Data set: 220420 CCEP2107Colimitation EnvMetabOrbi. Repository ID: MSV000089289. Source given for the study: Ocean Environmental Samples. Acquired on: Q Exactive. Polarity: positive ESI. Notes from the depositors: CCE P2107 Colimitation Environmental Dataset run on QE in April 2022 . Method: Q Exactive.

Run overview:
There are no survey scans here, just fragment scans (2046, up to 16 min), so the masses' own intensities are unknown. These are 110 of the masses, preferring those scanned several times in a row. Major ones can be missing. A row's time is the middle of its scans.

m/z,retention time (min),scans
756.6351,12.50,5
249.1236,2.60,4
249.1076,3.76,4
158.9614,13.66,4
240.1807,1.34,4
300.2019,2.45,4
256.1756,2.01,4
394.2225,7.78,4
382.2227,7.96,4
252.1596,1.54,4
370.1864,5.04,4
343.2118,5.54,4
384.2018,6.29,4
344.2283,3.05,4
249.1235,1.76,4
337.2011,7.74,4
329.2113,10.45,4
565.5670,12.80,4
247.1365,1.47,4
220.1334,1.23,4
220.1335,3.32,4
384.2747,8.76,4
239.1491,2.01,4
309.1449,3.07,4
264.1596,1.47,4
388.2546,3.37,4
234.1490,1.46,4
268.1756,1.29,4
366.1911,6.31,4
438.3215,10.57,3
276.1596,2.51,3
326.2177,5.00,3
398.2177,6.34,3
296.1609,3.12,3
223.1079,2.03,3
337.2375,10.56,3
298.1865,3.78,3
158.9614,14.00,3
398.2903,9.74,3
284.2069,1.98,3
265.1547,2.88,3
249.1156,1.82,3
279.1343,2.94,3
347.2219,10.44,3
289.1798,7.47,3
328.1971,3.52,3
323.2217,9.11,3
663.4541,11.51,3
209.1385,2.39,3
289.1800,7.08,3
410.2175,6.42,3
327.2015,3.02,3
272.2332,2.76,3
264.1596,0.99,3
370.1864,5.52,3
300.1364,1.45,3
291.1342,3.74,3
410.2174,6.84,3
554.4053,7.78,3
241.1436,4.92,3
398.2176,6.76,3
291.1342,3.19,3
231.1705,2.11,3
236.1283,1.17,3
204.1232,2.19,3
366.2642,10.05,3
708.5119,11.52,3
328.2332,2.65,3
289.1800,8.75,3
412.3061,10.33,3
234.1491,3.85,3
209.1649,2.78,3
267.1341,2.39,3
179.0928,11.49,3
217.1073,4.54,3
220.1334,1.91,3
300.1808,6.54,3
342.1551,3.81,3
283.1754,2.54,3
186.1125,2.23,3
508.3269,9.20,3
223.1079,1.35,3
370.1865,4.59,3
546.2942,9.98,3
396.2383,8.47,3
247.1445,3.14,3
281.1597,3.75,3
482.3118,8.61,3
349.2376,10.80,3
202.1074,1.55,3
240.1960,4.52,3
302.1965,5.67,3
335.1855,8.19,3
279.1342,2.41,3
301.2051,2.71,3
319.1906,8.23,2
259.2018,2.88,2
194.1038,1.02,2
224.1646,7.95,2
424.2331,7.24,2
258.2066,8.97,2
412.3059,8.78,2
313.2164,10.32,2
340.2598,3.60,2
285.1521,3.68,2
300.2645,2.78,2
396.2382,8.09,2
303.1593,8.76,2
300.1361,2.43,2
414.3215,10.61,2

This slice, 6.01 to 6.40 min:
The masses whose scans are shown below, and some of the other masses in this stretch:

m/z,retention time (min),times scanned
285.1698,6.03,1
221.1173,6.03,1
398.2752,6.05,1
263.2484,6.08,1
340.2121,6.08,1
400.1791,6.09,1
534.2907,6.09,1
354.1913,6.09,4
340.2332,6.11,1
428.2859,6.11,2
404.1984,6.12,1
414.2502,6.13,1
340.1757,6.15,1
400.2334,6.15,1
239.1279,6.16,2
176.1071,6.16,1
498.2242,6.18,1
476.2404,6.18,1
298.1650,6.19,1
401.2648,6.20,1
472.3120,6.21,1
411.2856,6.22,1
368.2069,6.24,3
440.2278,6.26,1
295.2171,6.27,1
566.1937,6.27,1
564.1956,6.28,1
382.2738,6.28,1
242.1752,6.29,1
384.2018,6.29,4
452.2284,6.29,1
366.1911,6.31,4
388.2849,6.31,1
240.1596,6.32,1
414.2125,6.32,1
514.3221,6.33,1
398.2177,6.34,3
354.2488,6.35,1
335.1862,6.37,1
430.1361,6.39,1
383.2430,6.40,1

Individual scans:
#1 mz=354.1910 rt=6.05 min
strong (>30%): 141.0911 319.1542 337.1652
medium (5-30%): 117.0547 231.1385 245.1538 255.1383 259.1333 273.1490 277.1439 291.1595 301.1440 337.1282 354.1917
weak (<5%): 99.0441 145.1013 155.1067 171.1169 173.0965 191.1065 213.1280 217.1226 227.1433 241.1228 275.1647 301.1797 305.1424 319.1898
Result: Ion C18H28NO6+, likely [M+NH4]+ of C18H24O6; structure open. Estimated probability 0.99.
Structure candidates for C18H24O6 [M+NH4]+, most likely first: CC(O)C1OC(=O)CC2C3(C)CCCC4(C)C(=O)OC(C43)C3OC132 (in silico): 0.07 | CC1C2OC(=O)C3C(=O)C(C)(O)OC2C2CCCCC2C1(C)C3=O: 0.06 | none of these: 0.87

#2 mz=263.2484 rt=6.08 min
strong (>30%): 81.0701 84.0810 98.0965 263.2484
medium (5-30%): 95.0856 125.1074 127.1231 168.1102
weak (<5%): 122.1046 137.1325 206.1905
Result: Composition C17H31N2+; not identified further. Estimated probability 0.99.

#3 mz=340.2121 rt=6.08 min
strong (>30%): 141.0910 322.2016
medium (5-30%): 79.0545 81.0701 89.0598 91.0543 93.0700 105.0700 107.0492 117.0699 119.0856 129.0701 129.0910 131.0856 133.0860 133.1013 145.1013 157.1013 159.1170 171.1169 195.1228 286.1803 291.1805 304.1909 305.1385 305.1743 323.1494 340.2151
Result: Composition C18H30NO5+; not identified further. Estimated probability 0.99.

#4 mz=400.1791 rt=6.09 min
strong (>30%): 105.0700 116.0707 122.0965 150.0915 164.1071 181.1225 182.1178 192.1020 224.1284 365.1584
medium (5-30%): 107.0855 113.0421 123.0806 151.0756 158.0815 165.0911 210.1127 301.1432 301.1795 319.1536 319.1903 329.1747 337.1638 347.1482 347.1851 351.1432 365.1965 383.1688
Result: Small ions: 164.1071 C10H14NO+, 150.0915 C9H12NO+, 122.0965 C8H12N+, 116.0707 C5H10NO2+, 105.0700 C8H9+. Candidate ion formulas, none certain: C19H30NO6S+ 0.83. Top candidate: [M+H]+ of C19H29NO6S. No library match.

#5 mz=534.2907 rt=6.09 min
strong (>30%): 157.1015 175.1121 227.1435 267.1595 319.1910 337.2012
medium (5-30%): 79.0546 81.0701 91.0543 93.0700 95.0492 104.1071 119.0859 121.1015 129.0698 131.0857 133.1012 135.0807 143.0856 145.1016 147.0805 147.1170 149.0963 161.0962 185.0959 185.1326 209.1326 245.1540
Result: Ion C25H44NO11+, likely [M+NH4]+ of C25H40O11; structure open. Estimated probability 0.99.

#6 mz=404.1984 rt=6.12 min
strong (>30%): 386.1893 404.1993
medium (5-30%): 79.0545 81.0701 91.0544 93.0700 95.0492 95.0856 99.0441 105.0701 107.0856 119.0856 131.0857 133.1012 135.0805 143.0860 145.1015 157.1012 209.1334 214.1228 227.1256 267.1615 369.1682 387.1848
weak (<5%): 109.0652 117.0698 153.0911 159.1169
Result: Ion formula probably C21H27FN3O4+.

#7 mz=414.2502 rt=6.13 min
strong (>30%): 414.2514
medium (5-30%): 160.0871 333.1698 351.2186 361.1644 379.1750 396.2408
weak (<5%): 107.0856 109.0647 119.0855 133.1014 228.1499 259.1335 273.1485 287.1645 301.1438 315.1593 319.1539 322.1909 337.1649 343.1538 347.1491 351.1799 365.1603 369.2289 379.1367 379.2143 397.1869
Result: Losses from the precursor: H2O to 396.2408, H2O + NH3 to 379.2143, CH3NO to 369.2289. Ion formula probably C22H32N5O3+. Estimated probability 0.65.

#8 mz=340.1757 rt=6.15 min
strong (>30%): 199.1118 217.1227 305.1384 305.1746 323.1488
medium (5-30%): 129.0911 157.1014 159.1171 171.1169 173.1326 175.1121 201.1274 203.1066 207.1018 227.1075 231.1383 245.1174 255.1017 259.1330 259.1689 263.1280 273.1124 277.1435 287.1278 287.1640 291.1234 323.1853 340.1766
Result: Ion C17H26NO6+, likely [M+NH4]+ of C17H22O6; structure open. Estimated probability 0.98.

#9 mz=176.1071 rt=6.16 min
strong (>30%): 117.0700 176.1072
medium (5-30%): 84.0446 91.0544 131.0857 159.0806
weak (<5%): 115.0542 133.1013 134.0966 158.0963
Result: Ion C11H14NO+, likely [M+H]+ of C11H13NO; structure open. Estimated probability 0.93.
Structure candidates, most likely first: O=C1CCC(Cc2ccccc2)N1 as [M+H]+: 0.14 | 4-amino-5-phenylpentanoic acid, NC(CCC(=O)O)Cc1ccccc1 as [M+H-H2O]+: 0.03 | none of these: 0.83

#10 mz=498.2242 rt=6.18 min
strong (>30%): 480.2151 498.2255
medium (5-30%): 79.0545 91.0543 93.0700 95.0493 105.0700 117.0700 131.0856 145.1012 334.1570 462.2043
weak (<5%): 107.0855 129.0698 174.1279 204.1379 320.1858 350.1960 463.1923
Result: Losses from the precursor: H2O to 480.2151. Ion formula probably C22H38NNaO8P+. Another ion of the same compound would help confirm this.

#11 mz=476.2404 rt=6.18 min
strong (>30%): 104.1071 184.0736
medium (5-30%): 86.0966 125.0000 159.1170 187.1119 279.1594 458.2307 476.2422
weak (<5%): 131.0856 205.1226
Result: Tentatively the lipid LPC 14:4;O (C22H38NO8P, [M+H]+). Estimated probability 0.55.

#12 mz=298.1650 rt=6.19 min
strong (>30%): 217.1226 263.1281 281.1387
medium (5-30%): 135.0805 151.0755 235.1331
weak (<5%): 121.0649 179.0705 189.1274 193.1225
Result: Ion C15H24NO5+, likely [M+NH4]+ of C15H20O5; structure open. Estimated probability 1.00.

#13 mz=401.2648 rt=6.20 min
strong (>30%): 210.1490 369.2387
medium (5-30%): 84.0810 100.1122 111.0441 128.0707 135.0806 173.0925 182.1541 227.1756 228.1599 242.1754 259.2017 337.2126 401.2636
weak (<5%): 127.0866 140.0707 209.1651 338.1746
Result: Ion C20H37N2O6+, likely [M+H]+ of C20H36N2O6; structure open. Estimated probability 0.99. Likely class: Fatty Acyls.
Structure candidates for C20H36N2O6 [M+H]+, most likely first: COC(=O)CCCCC(=O)NCCCCCCNC(=O)CCCCC(=O)OC: 0.24 | O=C(O)CCCCCC(=O)NCCCCCCNC(=O)CCCCCC(=O)O: 0.03 | none of these: 0.73

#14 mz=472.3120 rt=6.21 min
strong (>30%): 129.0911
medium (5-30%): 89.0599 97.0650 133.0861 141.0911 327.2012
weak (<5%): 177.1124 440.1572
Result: Ion C21H46NO10+, likely [M+NH4]+ of C21H42O10; structure open. Estimated probability 0.98.

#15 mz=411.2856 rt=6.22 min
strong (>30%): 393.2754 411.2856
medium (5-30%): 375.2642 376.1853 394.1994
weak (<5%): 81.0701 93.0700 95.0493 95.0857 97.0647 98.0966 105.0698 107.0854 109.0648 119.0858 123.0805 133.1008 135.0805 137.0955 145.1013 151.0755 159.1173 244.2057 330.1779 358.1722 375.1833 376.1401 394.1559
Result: Ion formula probably C22H39N2O5+. Estimated probability 0.79.

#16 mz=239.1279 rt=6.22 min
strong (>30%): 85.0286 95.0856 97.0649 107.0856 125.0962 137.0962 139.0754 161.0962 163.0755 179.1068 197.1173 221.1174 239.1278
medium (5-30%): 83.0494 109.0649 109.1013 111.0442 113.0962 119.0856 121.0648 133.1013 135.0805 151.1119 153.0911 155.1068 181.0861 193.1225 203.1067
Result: Ion C13H19O4+, likely [M+H]+ of C13H18O4; structure open. Estimated probability 0.96.

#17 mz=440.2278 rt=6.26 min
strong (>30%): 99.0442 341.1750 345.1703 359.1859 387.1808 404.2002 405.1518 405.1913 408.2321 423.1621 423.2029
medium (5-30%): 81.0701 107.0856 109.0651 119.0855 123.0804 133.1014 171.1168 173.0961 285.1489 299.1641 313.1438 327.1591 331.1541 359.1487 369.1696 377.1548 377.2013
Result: Ion C22H34NO8+, likely [M+NH4]+ of C22H30O8; structure open. Estimated probability 0.93.

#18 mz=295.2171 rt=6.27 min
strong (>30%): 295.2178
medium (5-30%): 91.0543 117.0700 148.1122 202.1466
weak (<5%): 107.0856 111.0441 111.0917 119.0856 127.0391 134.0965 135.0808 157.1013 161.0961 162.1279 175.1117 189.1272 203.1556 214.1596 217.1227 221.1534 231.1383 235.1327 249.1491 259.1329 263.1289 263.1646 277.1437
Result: Composition C20H27N2+; not identified further. Estimated probability 0.99.

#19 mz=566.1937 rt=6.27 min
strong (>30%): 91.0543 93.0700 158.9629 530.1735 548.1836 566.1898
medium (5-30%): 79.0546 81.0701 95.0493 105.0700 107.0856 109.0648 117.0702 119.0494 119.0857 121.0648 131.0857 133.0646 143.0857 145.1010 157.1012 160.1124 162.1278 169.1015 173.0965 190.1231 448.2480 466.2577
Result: Losses from the precursor: H2O to 548.1836, 2 H2O to 530.1735. Small ions: 131.0857 C10H11+, 121.0648 C8H9O+, 93.0700 C7H9+, 91.0543 C7H7+, 79.0546 C6H7+. Formula: undetermined. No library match.

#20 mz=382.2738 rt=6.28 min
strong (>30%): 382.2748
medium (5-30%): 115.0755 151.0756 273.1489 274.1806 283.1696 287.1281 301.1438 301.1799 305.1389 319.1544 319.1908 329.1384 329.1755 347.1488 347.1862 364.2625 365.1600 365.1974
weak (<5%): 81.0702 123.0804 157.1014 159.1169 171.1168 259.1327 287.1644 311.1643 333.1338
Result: Losses from the precursor: H2O to 364.2625. Small ions: 171.1168 C13H15+, 157.1014 C12H13+, 151.0756 C9H11O2+, 115.0755 C6H11O2+, 81.0702 C6H9+. Formula: undetermined. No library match.

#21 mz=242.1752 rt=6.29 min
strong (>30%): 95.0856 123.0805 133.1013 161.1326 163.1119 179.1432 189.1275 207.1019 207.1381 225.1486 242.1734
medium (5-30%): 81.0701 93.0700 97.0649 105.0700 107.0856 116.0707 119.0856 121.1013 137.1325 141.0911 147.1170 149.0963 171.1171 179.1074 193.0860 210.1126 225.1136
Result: Composition C13H24NO3+; not identified further. Estimated probability 0.99.

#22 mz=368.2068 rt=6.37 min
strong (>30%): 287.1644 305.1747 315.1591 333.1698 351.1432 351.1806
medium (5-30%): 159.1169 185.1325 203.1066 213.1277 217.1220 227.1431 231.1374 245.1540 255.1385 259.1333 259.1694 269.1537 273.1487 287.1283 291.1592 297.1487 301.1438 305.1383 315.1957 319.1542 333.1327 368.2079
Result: Ion C19H30NO6+, likely [M+NH4]+ of C19H26O6; structure open. Estimated probability 0.99.

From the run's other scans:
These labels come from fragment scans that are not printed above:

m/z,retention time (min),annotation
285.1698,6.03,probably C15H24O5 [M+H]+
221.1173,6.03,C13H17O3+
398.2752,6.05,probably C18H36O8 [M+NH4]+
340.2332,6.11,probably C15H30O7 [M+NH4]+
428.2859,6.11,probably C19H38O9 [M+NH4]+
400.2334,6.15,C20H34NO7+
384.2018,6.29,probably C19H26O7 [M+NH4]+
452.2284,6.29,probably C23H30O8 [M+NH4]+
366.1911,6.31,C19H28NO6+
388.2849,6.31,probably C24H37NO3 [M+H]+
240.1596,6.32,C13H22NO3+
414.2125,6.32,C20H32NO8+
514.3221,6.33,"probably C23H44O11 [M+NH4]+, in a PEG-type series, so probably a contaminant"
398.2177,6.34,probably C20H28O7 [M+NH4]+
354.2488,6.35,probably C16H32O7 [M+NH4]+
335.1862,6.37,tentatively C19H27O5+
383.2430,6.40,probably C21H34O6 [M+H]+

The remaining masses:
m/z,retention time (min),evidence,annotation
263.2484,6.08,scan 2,C17H31N2+
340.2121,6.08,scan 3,C18H30NO5+
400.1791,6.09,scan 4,no label
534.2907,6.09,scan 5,probably C25H40O11 [M+NH4]+
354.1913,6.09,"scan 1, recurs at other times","probably C18H24O6 [M+NH4]+ (perhaps background, or a peak's tail)"
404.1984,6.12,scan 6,tentatively C21H27FN3O4+
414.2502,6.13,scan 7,tentatively C22H32N5O3+
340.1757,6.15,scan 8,probably C17H22O6 [M+NH4]+
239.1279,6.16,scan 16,probably C13H18O4 [M+H]+
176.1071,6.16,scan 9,probably C11H13NO [M+H]+
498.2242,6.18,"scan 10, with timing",probably [M+Na]+ of the molecule that gives 476.2404 (tentatively LPC 14:4;O)
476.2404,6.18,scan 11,"tentatively LPC 14:4;O, C22H38NO8P [M+H]+"
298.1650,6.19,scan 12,probably C15H20O5 [M+NH4]+
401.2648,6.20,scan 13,probably C20H36N2O6 [M+H]+
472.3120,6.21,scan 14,probably C21H42O10 [M+NH4]+
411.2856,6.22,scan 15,tentatively C22H39N2O5+
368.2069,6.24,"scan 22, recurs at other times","probably C19H26O6 [M+NH4]+ (perhaps background, or a peak's tail)"
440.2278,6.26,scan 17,probably C22H30O8 [M+NH4]+
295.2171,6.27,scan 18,C20H27N2+
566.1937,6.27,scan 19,no label
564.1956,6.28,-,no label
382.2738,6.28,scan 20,no label
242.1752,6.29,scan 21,C13H24NO3+
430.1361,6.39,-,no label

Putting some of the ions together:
- At 6.18 min, 2 masses probably come from one molecule, tentatively LPC 14:4;O (C22H38NO8P): 476.2404 [M+H]+ and 498.2242 [M+Na]+.